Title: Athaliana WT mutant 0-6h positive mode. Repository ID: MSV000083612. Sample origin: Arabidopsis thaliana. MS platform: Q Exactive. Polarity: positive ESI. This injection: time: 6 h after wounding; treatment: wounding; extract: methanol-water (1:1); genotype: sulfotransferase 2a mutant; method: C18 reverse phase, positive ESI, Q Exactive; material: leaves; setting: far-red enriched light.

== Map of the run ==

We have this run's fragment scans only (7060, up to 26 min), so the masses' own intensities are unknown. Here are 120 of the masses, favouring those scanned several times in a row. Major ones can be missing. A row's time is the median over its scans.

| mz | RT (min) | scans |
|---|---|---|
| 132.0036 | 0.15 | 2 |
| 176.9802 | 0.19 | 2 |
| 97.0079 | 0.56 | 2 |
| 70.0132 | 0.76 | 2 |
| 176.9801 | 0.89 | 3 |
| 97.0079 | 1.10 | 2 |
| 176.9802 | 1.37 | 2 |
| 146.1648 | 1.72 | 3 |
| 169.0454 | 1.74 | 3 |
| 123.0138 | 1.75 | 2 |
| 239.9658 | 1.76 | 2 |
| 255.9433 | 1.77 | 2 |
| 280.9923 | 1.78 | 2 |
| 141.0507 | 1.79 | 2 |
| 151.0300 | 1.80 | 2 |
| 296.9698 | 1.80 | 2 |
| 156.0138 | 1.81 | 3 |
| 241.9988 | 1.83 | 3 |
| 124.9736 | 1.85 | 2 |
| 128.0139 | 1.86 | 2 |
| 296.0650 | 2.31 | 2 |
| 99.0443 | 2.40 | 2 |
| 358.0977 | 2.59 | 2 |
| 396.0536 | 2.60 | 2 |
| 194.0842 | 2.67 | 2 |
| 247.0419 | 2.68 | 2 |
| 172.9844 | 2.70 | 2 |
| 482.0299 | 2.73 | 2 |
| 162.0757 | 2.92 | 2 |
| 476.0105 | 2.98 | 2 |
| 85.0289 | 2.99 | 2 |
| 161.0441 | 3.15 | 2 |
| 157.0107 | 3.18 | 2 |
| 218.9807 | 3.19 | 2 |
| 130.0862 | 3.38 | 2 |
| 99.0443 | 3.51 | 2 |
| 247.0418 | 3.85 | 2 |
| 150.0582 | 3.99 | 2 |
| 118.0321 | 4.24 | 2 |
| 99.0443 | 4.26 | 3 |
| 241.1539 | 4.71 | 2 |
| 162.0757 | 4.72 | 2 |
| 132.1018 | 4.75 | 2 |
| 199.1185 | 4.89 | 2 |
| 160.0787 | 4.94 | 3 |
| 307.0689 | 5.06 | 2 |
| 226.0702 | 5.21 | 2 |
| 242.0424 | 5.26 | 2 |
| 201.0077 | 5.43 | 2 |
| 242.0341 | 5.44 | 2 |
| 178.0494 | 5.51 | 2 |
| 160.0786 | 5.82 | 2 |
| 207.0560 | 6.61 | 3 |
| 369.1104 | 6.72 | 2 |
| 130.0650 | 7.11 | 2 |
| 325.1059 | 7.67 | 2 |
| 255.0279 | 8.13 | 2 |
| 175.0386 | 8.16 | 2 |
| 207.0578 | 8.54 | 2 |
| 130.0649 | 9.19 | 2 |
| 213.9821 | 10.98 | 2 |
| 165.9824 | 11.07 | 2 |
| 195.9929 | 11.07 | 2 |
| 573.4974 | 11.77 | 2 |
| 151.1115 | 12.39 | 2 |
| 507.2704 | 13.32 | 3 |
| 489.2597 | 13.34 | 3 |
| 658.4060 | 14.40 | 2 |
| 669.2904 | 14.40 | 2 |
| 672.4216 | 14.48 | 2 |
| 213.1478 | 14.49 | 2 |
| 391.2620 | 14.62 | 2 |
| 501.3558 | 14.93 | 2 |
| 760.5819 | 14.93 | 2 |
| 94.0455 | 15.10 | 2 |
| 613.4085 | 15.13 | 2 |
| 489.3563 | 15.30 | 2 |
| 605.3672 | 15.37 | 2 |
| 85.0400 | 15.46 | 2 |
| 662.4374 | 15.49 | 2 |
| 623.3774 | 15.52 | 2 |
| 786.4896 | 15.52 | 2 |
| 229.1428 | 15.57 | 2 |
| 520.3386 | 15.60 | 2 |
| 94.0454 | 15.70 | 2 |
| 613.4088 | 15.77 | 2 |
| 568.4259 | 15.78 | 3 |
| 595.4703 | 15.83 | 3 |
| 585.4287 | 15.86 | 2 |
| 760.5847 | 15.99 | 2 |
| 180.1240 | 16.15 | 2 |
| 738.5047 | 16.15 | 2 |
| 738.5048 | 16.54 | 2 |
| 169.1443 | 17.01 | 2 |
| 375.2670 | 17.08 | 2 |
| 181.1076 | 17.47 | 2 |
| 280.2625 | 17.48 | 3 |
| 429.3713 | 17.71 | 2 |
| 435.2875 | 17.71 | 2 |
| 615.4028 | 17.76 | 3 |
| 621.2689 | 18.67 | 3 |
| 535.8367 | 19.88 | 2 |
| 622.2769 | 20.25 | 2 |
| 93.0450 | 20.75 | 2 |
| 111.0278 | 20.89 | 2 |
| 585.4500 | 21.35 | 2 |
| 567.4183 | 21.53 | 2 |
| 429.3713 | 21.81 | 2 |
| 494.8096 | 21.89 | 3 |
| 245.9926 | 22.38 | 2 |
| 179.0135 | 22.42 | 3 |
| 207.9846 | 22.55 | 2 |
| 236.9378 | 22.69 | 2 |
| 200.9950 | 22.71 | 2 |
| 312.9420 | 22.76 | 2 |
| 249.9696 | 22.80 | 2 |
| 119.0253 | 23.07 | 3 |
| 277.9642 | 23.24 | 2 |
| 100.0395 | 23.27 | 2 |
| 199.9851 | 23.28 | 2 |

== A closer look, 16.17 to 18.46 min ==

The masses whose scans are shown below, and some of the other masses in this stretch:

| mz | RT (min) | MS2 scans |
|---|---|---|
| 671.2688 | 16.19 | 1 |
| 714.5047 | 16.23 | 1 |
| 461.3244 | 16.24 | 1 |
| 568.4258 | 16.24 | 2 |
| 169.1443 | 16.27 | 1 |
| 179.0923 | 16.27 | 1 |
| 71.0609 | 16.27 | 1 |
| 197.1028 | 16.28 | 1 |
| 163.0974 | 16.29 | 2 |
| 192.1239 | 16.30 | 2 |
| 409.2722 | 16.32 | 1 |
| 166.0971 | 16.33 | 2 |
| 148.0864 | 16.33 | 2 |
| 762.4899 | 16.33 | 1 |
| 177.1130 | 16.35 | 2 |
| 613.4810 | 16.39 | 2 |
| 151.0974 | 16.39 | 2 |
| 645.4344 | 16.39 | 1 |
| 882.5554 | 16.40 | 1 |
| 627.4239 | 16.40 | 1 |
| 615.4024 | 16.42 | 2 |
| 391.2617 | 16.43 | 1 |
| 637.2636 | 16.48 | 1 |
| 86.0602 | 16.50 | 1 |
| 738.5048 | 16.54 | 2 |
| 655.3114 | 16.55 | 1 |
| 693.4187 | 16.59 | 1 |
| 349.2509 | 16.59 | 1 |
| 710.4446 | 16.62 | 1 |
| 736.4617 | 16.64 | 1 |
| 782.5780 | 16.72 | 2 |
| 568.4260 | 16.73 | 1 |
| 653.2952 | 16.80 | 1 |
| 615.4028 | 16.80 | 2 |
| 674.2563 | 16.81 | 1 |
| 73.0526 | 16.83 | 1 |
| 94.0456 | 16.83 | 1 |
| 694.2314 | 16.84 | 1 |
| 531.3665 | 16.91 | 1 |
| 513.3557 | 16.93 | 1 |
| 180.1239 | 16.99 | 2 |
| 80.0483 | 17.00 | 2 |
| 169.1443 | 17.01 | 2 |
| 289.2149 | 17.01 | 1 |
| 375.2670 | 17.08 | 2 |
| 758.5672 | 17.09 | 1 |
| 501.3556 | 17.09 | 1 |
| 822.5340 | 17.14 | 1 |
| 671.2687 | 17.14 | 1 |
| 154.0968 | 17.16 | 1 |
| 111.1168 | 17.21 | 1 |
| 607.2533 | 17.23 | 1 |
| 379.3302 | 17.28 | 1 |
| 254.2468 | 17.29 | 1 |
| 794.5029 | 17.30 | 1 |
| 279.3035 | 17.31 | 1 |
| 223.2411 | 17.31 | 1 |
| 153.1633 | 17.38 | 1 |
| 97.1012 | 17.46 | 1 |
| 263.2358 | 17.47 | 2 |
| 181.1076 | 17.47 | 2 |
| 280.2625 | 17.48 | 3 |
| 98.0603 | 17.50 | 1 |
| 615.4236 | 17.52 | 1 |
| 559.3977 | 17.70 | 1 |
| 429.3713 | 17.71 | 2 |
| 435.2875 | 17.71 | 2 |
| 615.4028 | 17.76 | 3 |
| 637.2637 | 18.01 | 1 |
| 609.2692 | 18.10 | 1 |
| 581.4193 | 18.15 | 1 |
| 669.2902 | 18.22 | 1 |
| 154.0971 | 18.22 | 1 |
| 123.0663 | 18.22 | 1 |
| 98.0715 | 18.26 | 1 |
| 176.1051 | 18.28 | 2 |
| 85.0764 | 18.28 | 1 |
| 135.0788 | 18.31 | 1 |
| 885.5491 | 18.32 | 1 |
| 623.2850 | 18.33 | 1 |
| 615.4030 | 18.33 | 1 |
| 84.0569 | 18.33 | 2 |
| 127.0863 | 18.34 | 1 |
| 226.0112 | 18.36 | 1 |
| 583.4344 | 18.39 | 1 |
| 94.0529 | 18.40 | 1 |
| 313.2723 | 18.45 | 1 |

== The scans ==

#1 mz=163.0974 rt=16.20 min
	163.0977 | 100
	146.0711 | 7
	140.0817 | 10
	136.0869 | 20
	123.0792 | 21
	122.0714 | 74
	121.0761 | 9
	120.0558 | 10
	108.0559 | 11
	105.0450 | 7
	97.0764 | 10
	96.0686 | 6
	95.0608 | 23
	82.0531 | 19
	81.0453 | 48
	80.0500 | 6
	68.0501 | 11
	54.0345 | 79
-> Ion formula C8H11N4+; adduct and structure open. (p = 1.00).
Peak formulas, by exact mass: 163.0977 C8H11N4+ (precursor); 146.0711 C8H8N3+ (NH3 lost); 136.0869 C7H10N3+ (HCN lost); 123.0792 C6H9N3+•; 122.0714 C6H8N3+ (C2H3N lost); 121.0761 C7H9N2+ (CH2N2 lost); 120.0558 C6H6N3+ (C2H5N lost); 108.0559 C5H6N3+ (C3H5N lost); 105.0450 C6H5N2+ (C2H6N2 lost); 97.0764 C5H9N2+ (C3H2N2 lost); 95.0608 C5H7N2+ (C3H4N2 lost); 81.0453 C4H5N2+ (C4H6N2 lost); 80.0500 C5H6N+ (C3H5N3 lost); 68.0501 C4H6N+ (C4H5N3 lost); 54.0345 C3H4N+

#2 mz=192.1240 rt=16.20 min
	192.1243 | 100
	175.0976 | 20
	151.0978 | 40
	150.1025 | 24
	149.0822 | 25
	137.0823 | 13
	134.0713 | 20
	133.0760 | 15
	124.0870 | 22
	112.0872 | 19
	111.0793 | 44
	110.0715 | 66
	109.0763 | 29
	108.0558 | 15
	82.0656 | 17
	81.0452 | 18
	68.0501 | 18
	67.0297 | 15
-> Ion formula C9H14N5+; adduct and structure open. (p = 0.99).
Peak formulas, by exact mass: 192.1243 C9H14N5+ (precursor); 175.0976 C9H11N4+ (NH3 lost); 151.0978 C7H11N4+ (C2H3N lost); 150.1025 C8H12N3+ (CH2N2 lost); 149.0822 C7H9N4+ (C2H5N lost); 137.0823 C6H9N4+ (C3H5N lost); 134.0713 C7H8N3+ (C2H6N2 lost); 133.0760 C8H9N2+ (CH5N3 lost); 124.0870 C6H10N3+ (C3H4N2 lost); 112.0872 C5H10N3+ (C4H4N2 lost); 110.0715 C5H8N3+ (C4H6N2 lost); 109.0763 C6H9N2+ (C3H5N3 lost); 108.0558 C5H6N3+ (C4H8N2 lost); 82.0656 C5H8N+; 81.0452 C4H5N2+; 68.0501 C4H6N+; 67.0297 C3H3N2+

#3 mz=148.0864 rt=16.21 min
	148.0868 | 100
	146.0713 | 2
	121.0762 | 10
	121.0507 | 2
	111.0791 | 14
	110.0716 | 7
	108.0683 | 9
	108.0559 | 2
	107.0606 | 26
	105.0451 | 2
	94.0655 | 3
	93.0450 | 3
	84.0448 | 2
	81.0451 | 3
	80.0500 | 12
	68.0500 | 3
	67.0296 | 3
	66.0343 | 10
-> Ion formula C8H10N3+; adduct and structure open. May be an in-source fragment. (p = 1.00).
Peak formulas, by exact mass: 148.0868 C8H10N3+ (precursor); 121.0762 C7H9N2+ (HCN lost); 110.0716 C5H8N3+ (C3H2 lost); 108.0683 C6H8N2+•; 108.0559 C5H6N3+ (C3H4 lost); 107.0606 C6H7N2+ (C2H3N lost); 105.0451 C6H5N2+ (C2H5N lost); 94.0655 C6H8N+ (C2H2N2 lost); 93.0450 C5H5N2+ (C3H5N lost); 81.0451 C4H5N2+ (C4H5N lost); 80.0500 C5H6N+ (C3H4N2 lost); 68.0500 C4H6N+ (C4H4N2 lost); 67.0296 C3H3N2+ (C5H7N lost); 66.0343 C4H4N+ (C4H6N2 lost)

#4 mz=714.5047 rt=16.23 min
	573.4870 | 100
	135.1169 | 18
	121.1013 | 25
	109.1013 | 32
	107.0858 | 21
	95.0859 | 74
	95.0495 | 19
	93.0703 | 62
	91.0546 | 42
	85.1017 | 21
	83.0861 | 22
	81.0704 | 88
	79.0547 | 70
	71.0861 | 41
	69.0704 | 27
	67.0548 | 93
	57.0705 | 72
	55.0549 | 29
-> Level 3: PE 34:3 | C39H72NO8P | [M+H]+. Sum composition; the individual chains are not resolved.
Peak formulas, by exact mass: 573.4870 C37H65O4+; 135.1169 C10H15+; 121.1013 C9H13+; 109.1013 C8H13+; 107.0858 C8H11+; 95.0859 C7H11+; 95.0495 C6H7O+; 93.0703 C7H9+; 91.0546 C7H7+; 85.1017 C6H13+; 83.0861 C6H11+; 81.0704 C6H9+; 79.0547 C6H7+; 71.0861 C5H11+; 69.0704 C5H9+; 67.0548 C5H7+; 57.0705 C4H9+; 55.0549 C4H7+

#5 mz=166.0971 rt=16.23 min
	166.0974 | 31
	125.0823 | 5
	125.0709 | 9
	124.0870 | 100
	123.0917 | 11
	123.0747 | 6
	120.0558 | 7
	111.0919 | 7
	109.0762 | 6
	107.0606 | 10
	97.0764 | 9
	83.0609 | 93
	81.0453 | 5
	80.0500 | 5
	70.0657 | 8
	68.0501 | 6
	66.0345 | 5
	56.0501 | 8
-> C8H12N3O+; most likely C8H11N3O as [M+H]+. No structure assigned. (p = 0.94).
Peak formulas, by exact mass: 166.0974 C8H12N3O+ (precursor); 125.0709 C6H9N2O+ (C2H3N lost); 124.0870 C6H10N3+ (C2H2O lost); 123.0917 C7H11N2+ (HNCO lost); 120.0558 C6H6N3+ (C2H6O lost); 111.0919 C6H11N2+ (C2HNO lost); 109.0762 C6H9N2+ (C2H3NO lost); 107.0606 C6H7N2+ (C2H5NO lost); 97.0764 C5H9N2+ (C3H3NO lost); 83.0609 C4H7N2+ (C4H5NO lost); 81.0453 C4H5N2+ (C4H7NO lost); 80.0500 C5H6N+ (C3H6N2O lost); 70.0657 C4H8N+ (C4H4N2O lost); 68.0501 C4H6N+ (C4H6N2O lost); 66.0345 C4H4N+; 56.0501 C3H6N+
Ranked candidates for C8H11N3O [M+H]+: N-(2,5-dimethylpyrimidin-4-yl)acetamide, CC(=O)Nc1nc(C)ncc1C (in silico) (0.07); CC(=O)Nc1cnc(C)nc1C (in silico) (0.04); none of these (0.89)

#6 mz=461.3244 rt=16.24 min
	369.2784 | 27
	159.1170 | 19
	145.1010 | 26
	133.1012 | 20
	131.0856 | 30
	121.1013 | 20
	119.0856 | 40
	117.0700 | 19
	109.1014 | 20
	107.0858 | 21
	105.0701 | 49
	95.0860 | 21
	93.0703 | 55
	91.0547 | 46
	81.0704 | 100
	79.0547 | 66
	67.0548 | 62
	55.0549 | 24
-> Ion formula C28H45O5+; adduct and structure open. (p = 0.99).
Peak formulas, by exact mass: 369.2784 C25H37O2+ (C3H8O3 lost); 159.1170 C12H15+; 145.1010 C11H13+; 133.1012 C10H13+; 131.0856 C10H11+; 121.1013 C9H13+; 119.0856 C9H11+; 117.0700 C9H9+; 109.1014 C8H13+; 107.0858 C8H11+; 105.0701 C8H9+; 95.0860 C7H11+; 93.0703 C7H9+; 91.0547 C7H7+; 81.0704 C6H9+; 79.0547 C6H7+; 67.0548 C5H7+; 55.0549 C4H7+

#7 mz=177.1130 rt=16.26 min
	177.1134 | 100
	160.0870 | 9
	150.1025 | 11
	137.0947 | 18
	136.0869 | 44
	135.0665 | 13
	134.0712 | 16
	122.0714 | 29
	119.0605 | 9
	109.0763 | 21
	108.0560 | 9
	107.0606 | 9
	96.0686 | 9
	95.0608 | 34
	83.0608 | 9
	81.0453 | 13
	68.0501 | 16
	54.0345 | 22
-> Ion formula C9H13N4+; adduct and structure open. (p = 1.00).
Peak formulas, by exact mass: 177.1134 C9H13N4+ (precursor); 160.0870 C9H10N3+ (NH3 lost); 150.1025 C8H12N3+ (HCN lost); 137.0947 C7H11N3+•; 136.0869 C7H10N3+ (C2H3N lost); 135.0665 C6H7N4+ (C3H6 lost); 134.0712 C7H8N3+ (C2H5N lost); 122.0714 C6H8N3+ (C3H5N lost); 119.0605 C7H7N2+ (C2H6N2 lost); 109.0763 C6H9N2+ (C3H4N2 lost); 108.0560 C5H6N3+ (C4H7N lost); 107.0606 C6H7N2+ (C3H6N2 lost); 95.0608 C5H7N2+ (C4H6N2 lost); 83.0608 C4H7N2+ (C5H6N2 lost); 81.0453 C4H5N2+ (C5H8N2 lost); 68.0501 C4H6N+; 54.0345 C3H4N+

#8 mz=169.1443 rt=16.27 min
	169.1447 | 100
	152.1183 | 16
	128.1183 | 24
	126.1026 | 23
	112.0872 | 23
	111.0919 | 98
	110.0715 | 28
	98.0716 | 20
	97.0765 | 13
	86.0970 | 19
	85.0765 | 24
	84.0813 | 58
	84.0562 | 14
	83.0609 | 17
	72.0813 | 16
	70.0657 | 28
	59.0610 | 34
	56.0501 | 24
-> Ion formula C8H17N4+; adduct and structure open. (p = 0.98).
Peak formulas, by exact mass: 169.1447 C8H17N4+ (precursor); 152.1183 C8H14N3+ (NH3 lost); 128.1183 C6H14N3+ (C2H3N lost); 126.1026 C6H12N3+ (C2H5N lost); 112.0872 C5H10N3+ (C3H7N lost); 111.0919 C6H11N2+ (C2H6N2 lost); 110.0715 C5H8N3+ (C3H9N lost); 98.0716 C4H8N3+ (C4H9N lost); 97.0765 C5H9N2+ (C3H8N2 lost); 86.0970 C5H12N+ (C3H5N3 lost); 85.0765 C4H9N2+ (C4H8N2 lost); 84.0813 C5H10N+ (C3H7N3 lost); 84.0562 C3H6N3+ (C5H11N lost); 83.0609 C4H7N2+ (C4H10N2 lost); 72.0813 C4H10N+ (C4H7N3 lost); 70.0657 C4H8N+ (C4H9N3 lost); 59.0610 C2H7N2+; 56.0501 C3H6N+

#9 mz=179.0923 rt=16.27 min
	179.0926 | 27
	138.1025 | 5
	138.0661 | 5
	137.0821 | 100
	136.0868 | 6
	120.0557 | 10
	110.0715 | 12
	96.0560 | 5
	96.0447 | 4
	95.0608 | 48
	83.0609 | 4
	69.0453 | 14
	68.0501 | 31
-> Ion formula C8H11N4O+; adduct and structure open. (p = 0.98).
Peak formulas, by exact mass: 179.0926 C8H11N4O+ (precursor); 138.0661 C6H8N3O+ (C2H3N lost); 137.0821 C6H9N4+ (C2H2O lost); 136.0868 C7H10N3+ (HNCO lost); 120.0557 C6H6N3+ (C2H5NO lost); 110.0715 C5H8N3+ (C3H3NO lost); 96.0560 C4H6N3+ (C4H5NO lost); 96.0447 C5H6NO+ (C3H5N3 lost); 95.0608 C5H7N2+ (C3H4N2O lost); 83.0609 C4H7N2+ (C4H4N2O lost); 69.0453 C3H5N2+; 68.0501 C4H6N+

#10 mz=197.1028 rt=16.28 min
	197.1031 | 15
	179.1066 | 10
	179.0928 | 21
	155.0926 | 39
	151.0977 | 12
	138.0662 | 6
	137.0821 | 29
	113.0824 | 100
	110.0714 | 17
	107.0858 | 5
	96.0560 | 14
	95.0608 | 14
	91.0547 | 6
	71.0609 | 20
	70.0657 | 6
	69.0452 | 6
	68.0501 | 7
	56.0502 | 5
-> Best ion formula, uncertain: C8H13N4O2+. (p = 0.77).
Peak formulas, by exact mass: 197.1031 C8H13N4O2+ (precursor); 179.0928 C8H11N4O+ (H2O lost); 155.0926 C6H11N4O+ (C2H2O lost); 151.0977 C7H11N4+ (CH2O2 lost); 138.0662 C6H8N3O+ (C2H5NO lost); 137.0821 C6H9N4+ (C2H4O2 lost); 113.0824 C4H9N4+ (C4H4O2 lost); 110.0714 C5H8N3+ (C3H5NO2 lost); 96.0560 C4H6N3+; 95.0608 C5H7N2+; 71.0609 C3H7N2+; 70.0657 C4H8N+; 69.0452 C3H5N2+; 68.0501 C4H6N+; 56.0502 C3H6N+

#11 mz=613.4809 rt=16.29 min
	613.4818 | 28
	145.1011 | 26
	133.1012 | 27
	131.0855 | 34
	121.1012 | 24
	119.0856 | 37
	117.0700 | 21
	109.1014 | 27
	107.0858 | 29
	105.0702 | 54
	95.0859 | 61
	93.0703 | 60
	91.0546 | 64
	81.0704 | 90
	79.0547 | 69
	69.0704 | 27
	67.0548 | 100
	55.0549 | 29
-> C39H65O5+; most likely C39H64O5 as [M+H]+. No structure assigned. (p = 0.98).
Peak formulas, by exact mass: 613.4818 C39H65O5+ (precursor); 145.1011 C11H13+; 133.1012 C10H13+; 131.0855 C10H11+; 121.1012 C9H13+; 119.0856 C9H11+; 117.0700 C9H9+; 109.1014 C8H13+; 107.0858 C8H11+; 105.0702 C8H9+; 95.0859 C7H11+; 93.0703 C7H9+; 91.0546 C7H7+; 81.0704 C6H9+; 79.0547 C6H7+; 69.0704 C5H9+; 67.0548 C5H7+; 55.0549 C4H7+

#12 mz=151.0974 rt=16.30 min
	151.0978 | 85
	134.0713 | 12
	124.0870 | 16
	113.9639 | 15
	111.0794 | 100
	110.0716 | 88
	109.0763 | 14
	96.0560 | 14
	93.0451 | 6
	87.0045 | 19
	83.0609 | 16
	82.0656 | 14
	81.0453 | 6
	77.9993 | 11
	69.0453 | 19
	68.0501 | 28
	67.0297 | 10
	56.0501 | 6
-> Ion formula C7H11N4+; adduct and structure open. (p = 0.99).
Peak formulas, by exact mass: 151.0978 C7H11N4+ (precursor); 134.0713 C7H8N3+ (NH3 lost); 124.0870 C6H10N3+ (HCN lost); 110.0716 C5H8N3+ (C2H3N lost); 109.0763 C6H9N2+ (CH2N2 lost); 96.0560 C4H6N3+ (C3H5N lost); 93.0451 C5H5N2+ (C2H6N2 lost); 83.0609 C4H7N2+ (C3H4N2 lost); 82.0656 C5H8N+ (C2H3N3 lost); 81.0453 C4H5N2+ (C3H6N2 lost); 69.0453 C3H5N2+ (C4H6N2 lost); 68.0501 C4H6N+ (C3H5N3 lost); 67.0297 C3H3N2+ (C4H8N2 lost); 56.0501 C3H6N+ (C4H5N3 lost)

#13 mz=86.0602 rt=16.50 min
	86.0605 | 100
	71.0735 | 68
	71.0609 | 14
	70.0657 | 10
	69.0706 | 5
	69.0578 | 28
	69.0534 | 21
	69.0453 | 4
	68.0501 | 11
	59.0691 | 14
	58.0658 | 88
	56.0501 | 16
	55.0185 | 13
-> C4H8NO+; most likely C4H7NO as [M+H]+. No structure assigned. (p = 0.84).
Peak formulas, by exact mass: 86.0605 C4H8NO+ (precursor); 68.0501 C4H6N+ (H2O lost); 58.0658 C3H8N+ (CO lost); 56.0501 C3H6N+ (CH2O lost); 55.0185 C3H3O+ (CH5N lost)
Ranked candidates for C4H7NO [M+H]+: Methacrylamide, C=C(C)C(N)=O (0.15); none of these (0.85)

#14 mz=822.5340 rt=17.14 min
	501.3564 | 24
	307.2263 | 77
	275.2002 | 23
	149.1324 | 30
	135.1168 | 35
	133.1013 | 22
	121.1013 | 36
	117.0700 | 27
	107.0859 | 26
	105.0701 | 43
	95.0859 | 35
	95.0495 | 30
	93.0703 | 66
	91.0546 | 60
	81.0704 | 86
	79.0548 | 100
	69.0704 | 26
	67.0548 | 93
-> Best ion formula, uncertain: C45H76NO12+. (p = 0.68).
Peak formulas, by exact mass: 501.3564 C31H49O5+; 307.2263 C19H31O3+; 275.2002 C18H27O2+; 149.1324 C11H17+; 135.1168 C10H15+; 133.1013 C10H13+; 121.1013 C9H13+; 117.0700 C9H9+; 107.0859 C8H11+; 105.0701 C8H9+; 95.0859 C7H11+; 95.0495 C6H7O+; 93.0703 C7H9+; 91.0546 C7H7+; 81.0704 C6H9+; 79.0548 C6H7+; 69.0704 C5H9+; 67.0548 C5H7+

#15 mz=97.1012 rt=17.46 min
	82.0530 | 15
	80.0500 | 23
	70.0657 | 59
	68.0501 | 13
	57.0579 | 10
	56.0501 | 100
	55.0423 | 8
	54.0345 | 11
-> No confident formula. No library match.

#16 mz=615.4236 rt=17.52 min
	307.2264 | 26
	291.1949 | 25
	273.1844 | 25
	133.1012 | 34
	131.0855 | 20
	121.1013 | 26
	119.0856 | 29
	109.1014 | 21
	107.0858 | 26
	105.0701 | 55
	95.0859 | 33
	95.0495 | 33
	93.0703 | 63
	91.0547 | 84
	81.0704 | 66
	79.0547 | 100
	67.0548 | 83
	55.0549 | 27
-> Formula candidates: C37H59O7+ 0.79. If right, neutral C37H58O7, [M+H]+. If C37H59O7+: assigned product ions: 307.2264 C19H31O3+, 291.1949 C18H27O3+, 273.1844 C18H25O2+, 133.1012 C10H13+, 131.0855 C10H11+, 121.1013 C9H13+, 119.0856 C9H11+, 109.1014 C8H13+, 107.0858 C8H11+, 105.0701 C8H9+, 95.0859 C7H11+, 95.0495 C6H7O+, 93.0703 C7H9+, 91.0547 C7H7+, 81.0704 C6H9+, 79.0547 C6H7+, 67.0548 C5H7+, 55.0549 C4H7+. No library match.

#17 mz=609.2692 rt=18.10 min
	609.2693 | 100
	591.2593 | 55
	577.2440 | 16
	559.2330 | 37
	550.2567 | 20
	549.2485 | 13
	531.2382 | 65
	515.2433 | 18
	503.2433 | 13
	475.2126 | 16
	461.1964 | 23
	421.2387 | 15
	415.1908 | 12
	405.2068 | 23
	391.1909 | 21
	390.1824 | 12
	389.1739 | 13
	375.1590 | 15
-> Mass differences fit CH4O to 577.2440. Formula candidates: C34H41O10+ 0.83; C35H37N4O6+ 0.12. If right, neutral C34H40O10, [M+H]+. If C34H41O10+: fragment formulas: 591.2593 C34H39O9+, 577.2440 C33H37O9+, 559.2330 C33H35O8+, 549.2485 C32H37O8+, 531.2382 C32H35O7+, 515.2433 C32H35O6+, 503.2433 C31H35O6+, 475.2126 C29H31O6+, 461.1964 C28H29O6+, 421.2387 C27H33O4+, 415.1908 C27H27O4+, 405.2068 C26H29O4+, 391.1909 C25H27O4+, 389.1739 C25H25O4+, 375.1590 C24H23O4+. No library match.

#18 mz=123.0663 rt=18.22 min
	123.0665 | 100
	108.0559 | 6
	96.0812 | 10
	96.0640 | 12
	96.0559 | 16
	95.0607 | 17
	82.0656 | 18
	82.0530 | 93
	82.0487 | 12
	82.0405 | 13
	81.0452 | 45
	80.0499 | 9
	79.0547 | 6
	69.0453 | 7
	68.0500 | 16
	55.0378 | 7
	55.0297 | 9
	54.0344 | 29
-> Mass differences fit HCN to 96.0559. Formula candidates: C5H7N4+ 0.81. If right, neutral C5H6N4, [M+H]+. If C5H7N4+: fragments: 96.0559 C4H6N3+, 82.0405 C3H4N3+, 81.0452 C4H5N2+, 69.0453 C3H5N2+, 68.0500 C4H6N+, 55.0297 C2H3N2+, 54.0344 C3H4N+. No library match.

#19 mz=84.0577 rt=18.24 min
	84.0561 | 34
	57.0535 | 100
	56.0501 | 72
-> C3H6N3+; most likely C3H5N3 as [M+H]+. No structure assigned.

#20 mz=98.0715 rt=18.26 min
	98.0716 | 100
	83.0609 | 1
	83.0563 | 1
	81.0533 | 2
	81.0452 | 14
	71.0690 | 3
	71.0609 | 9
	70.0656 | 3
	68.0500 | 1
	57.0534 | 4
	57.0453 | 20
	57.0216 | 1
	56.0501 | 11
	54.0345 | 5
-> Mass differences fit NH3 to 81.0452, HCN to 71.0609. Formula candidates: C4H8N3+ 0.87. If right, neutral C4H7N3, [M+H]+. If C4H8N3+: peaks explained: 81.0452 C4H5N2+, 71.0609 C3H7N2+, 57.0453 C2H5N2+, 56.0501 C3H6N+, 54.0345 C3H4N+. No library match.

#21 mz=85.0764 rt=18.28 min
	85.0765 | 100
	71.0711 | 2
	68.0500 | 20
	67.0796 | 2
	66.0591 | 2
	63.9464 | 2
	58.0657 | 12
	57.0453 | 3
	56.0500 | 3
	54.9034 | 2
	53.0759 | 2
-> C4H9N2+; most likely C4H8N2 as [M+H]+. No structure assigned. (p = 0.81).
Peak formulas, by exact mass: 85.0765 C4H9N2+ (precursor); 68.0500 C4H6N+ (NH3 lost); 58.0657 C3H8N+ (HCN lost); 57.0453 C2H5N2+ (C2H4 lost); 56.0500 C3H6N+ (CH3N lost)

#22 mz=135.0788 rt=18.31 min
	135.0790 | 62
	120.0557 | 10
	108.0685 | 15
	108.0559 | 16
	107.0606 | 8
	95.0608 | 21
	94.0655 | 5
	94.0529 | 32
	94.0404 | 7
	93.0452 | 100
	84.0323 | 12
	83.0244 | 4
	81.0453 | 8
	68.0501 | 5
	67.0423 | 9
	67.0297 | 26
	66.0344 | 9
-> Mass differences fit HCN to 108.0685. By mass alone: 120.0557 C6H6N3+, 108.0559 C5H6N3+, 107.0606 C6H7N2+, 95.0608 C5H7N2+, 94.0404 C4H4N3+, 93.0452 C5H5N2+, 81.0453 C4H5N2+, 67.0297 C3H3N2+, 66.0344 C4H4N+. No confident formula. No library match.

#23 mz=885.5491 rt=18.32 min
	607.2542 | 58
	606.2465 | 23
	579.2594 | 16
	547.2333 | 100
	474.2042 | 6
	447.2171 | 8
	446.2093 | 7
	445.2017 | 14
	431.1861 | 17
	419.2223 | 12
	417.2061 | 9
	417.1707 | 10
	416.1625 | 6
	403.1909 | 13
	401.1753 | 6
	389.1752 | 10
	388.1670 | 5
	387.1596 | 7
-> [M+H]+ of C55H72N4O6; a weak lead is Pheophytin-b, C=Cc1c(C)c2cc3nc(c4c5[nH]c(cc6nc(cc1[nH]2)C(C=O)=C6CC)c(C)c5C(=O)C4C(=O)OC)C(CCC(=O)OCC=C(C)CCCC(C)CCCC(C)CCCC(C)C)C3C or something close to it. (p = 0.50). Likely class: Tetrapyrroles and derivatives.
Peak formulas, by exact mass: 607.2542 C35H35N4O6+; 606.2465 C35H34N4O6+•; 579.2594 C34H35N4O5+; 547.2333 C33H31N4O4+; 474.2042 C27H28N3O5+; 446.2093 C26H28N3O4+; 417.2061 C27H29O4+; 416.1625 C24H22N3O4+; 389.1752 C25H25O4+; 388.1670 C23H22N3O3+

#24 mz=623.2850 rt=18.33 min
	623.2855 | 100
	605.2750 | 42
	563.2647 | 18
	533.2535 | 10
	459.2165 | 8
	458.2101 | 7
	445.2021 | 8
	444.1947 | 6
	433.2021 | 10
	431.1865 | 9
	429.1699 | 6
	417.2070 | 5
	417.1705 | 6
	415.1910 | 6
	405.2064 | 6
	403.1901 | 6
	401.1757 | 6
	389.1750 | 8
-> Best ion formula, uncertain: C36H39N4O6+. (p = 0.56).
Peak formulas, by exact mass: 623.2855 C36H39N4O6+ (precursor); 605.2750 C36H37N4O5+ (H2O lost); 563.2647 C34H35N4O4+ (C2H4O2 lost); 533.2535 C30H35N3O6+•; 429.1699 C27H25O5+; 405.2064 C26H29O4+; 389.1750 C25H25O4+

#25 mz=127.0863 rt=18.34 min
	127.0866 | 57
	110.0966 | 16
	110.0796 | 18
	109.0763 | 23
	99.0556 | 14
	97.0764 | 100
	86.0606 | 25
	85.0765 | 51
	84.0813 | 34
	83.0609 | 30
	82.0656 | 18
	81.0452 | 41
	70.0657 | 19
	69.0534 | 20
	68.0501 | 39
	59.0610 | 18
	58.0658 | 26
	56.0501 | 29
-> C6H11N2O+; most likely C6H10N2O as [M+H]+. No structure assigned. (p = 0.82).
Peak formulas, by exact mass: 127.0866 C6H11N2O+ (precursor); 109.0763 C6H9N2+ (H2O lost); 99.0556 C4H7N2O+ (C2H4 lost); 97.0764 C5H9N2+ (CH2O lost); 86.0606 C4H8NO+ (C2H3N lost); 85.0765 C4H9N2+ (C2H2O lost); 84.0813 C5H10N+ (HNCO lost); 83.0609 C4H7N2+ (C2H4O lost); 82.0656 C5H8N+ (CH3NO lost); 81.0452 C4H5N2+ (C2H6O lost); 70.0657 C4H8N+ (C2H3NO lost); 68.0501 C4H6N+ (C2H5NO lost); 59.0610 C2H7N2+ (C4H4O lost); 58.0658 C3H8N+ (C3H3NO lost); 56.0501 C3H6N+ (C3H5NO lost)

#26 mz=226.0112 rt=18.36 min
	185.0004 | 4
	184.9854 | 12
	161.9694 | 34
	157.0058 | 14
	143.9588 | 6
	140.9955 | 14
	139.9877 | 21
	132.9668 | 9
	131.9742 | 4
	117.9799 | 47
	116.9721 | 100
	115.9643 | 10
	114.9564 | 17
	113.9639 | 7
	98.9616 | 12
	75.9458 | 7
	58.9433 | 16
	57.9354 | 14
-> Reads as inorganic or metal-containing ion. (p = 0.80)

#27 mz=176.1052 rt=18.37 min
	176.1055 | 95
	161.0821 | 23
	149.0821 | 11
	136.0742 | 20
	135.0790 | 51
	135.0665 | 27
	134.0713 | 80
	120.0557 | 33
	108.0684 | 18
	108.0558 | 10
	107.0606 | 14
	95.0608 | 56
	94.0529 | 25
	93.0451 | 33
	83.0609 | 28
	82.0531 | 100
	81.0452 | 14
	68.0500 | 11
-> By mass alone: 134.0713 C7H8N3+, 120.0557 C6H6N3+, 108.0558 C5H6N3+, 107.0606 C6H7N2+, 83.0609 C4H7N2+, 68.0500 C4H6N+. No confident formula. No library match.

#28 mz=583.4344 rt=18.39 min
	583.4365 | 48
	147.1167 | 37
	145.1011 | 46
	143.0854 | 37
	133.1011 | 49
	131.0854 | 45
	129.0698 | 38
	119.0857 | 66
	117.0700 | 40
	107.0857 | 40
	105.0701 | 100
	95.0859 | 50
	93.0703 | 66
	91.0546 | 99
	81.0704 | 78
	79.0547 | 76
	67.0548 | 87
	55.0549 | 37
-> Best ion formula, uncertain: C37H59O5+.
Peak formulas, by exact mass: 583.4365 C37H59O5+ (precursor); 147.1167 C11H15+; 145.1011 C11H13+; 143.0854 C11H11+; 133.1011 C10H13+; 131.0854 C10H11+; 129.0698 C10H9+; 119.0857 C9H11+; 117.0700 C9H9+; 107.0857 C8H11+; 105.0701 C8H9+; 95.0859 C7H11+; 93.0703 C7H9+; 91.0546 C7H7+; 81.0704 C6H9+; 79.0547 C6H7+; 67.0548 C5H7+; 55.0549 C4H7+

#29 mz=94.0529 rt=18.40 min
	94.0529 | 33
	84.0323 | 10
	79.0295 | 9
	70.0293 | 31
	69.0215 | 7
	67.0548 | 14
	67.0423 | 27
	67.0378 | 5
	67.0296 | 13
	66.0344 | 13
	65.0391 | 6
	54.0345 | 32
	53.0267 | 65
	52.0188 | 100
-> Mass differences fit HCN to 67.0423. By mass alone: 79.0295 C4H3N2+, 67.0296 C3H3N2+, 66.0344 C4H4N+, 65.0391 C5H5+, 54.0345 C3H4N+, 52.0188 C3H2N+. No confident formula. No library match.

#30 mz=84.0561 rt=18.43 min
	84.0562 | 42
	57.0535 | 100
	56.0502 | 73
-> C3H6N3+; most likely C3H5N3 as [M+H]+. No structure assigned.

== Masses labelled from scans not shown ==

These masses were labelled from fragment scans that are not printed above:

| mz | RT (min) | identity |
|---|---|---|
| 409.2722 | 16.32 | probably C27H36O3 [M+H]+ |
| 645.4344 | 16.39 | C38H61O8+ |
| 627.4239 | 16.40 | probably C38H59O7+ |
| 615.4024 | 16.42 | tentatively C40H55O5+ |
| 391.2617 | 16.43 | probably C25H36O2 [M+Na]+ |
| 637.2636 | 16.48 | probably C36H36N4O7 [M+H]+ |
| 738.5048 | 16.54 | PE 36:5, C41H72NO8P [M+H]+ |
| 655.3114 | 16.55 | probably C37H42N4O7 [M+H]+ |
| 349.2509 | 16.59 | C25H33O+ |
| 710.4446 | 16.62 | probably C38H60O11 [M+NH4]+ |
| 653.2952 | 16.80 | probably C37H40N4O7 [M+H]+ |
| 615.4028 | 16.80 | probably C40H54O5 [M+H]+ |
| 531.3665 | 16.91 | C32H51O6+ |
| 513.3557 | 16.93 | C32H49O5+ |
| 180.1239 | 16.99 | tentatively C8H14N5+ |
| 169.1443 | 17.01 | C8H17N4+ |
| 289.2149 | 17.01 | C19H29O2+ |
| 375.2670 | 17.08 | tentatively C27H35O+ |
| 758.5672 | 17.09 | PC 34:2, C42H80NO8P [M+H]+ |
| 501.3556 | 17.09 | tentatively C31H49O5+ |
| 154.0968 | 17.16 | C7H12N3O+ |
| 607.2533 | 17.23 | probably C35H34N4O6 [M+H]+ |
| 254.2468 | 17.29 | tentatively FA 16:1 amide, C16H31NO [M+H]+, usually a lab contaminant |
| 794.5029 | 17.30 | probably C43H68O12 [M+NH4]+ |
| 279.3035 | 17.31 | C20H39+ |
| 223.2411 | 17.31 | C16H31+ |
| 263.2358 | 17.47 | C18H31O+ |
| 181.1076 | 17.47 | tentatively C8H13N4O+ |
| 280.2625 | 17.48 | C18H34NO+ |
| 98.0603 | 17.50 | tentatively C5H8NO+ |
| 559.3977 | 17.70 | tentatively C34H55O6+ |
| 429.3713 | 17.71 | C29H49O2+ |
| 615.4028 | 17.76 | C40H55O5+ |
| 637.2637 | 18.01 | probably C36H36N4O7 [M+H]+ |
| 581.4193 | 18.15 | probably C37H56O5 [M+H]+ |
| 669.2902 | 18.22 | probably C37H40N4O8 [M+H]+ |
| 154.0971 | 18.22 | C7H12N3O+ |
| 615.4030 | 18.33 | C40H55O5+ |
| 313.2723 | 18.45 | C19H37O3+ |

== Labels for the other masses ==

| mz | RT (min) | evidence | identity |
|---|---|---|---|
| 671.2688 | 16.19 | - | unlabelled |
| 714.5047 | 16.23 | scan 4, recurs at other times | PE 34:3, C39H72NO8P [M+H]+ (perhaps background, or a peak's tail) |
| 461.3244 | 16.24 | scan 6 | C28H45O5+ |
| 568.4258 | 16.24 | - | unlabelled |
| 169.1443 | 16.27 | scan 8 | C8H17N4+ |
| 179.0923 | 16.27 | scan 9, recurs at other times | C8H11N4O+ (perhaps background, or a peak's tail) |
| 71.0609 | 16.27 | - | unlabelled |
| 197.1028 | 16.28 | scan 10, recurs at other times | tentatively C8H13N4O2+ (perhaps background, or a peak's tail) |
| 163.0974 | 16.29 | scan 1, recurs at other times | C8H11N4+ (perhaps background, or a peak's tail) |
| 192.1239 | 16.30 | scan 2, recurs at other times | C9H14N5+ (perhaps background, or a peak's tail) |
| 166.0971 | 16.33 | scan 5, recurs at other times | probably C8H11N3O [M+H]+ (perhaps background, or a peak's tail) |
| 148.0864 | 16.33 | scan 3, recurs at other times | C8H10N3+ (perhaps background, or a peak's tail) |
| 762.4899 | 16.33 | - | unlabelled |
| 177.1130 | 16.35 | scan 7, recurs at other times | C9H13N4+ (perhaps background, or a peak's tail) |
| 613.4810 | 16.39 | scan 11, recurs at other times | probably C39H64O5 [M+H]+ (perhaps background, or a peak's tail) |
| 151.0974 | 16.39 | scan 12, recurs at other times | C7H11N4+ (perhaps background, or a peak's tail) |
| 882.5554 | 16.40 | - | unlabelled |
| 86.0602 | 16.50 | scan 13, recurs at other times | probably C4H7NO [M+H]+ (perhaps background, or a peak's tail) |
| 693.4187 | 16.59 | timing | probably [M+H]+ of the molecule that gives 710.4446 (C38H60O11) |
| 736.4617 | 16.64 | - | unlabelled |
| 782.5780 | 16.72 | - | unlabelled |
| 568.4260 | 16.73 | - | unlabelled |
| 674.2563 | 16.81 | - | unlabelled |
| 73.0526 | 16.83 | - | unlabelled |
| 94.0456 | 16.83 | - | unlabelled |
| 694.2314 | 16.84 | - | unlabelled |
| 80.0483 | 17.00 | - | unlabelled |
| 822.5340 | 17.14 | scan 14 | tentatively C45H76NO12+ |
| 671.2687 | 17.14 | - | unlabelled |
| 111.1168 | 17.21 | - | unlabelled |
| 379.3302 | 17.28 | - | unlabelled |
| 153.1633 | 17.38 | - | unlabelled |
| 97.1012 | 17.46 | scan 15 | unlabelled |
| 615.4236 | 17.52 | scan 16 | unlabelled |
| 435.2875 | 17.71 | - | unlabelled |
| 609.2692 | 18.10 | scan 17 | unlabelled |
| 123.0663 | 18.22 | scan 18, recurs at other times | unlabelled (perhaps background, or a peak's tail) |
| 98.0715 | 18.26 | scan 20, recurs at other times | unlabelled (perhaps background, or a peak's tail) |
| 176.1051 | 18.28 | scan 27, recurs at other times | unlabelled (perhaps background, or a peak's tail) |
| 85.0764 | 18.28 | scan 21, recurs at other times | probably C4H8N2 [M+H]+ (perhaps background, or a peak's tail) |
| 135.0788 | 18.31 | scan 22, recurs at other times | unlabelled (perhaps background, or a peak's tail) |
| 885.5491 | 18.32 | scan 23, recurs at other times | tentatively Pheophytin-b or an isomer, C55H72N4O6 [M+H]+ (perhaps background, or a peak's tail) |
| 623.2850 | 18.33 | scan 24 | tentatively C36H39N4O6+ |
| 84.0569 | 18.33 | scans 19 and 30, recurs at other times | probably C3H5N3 [M+H]+ (perhaps background, or a peak's tail) |
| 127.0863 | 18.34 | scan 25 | probably C6H10N2O [M+H]+ |
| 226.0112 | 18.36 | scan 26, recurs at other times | probably an inorganic or metal-containing ion (perhaps background, or a peak's tail) |
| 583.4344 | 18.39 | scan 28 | tentatively C37H59O5+ |
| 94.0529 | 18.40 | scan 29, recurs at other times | unlabelled (perhaps background, or a peak's tail) |

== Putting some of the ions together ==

- At 16.62 min, 2 masses probably come from one molecule, C38H60O11: 710.4446 [M+NH4]+ and 693.4187 [M+H]+.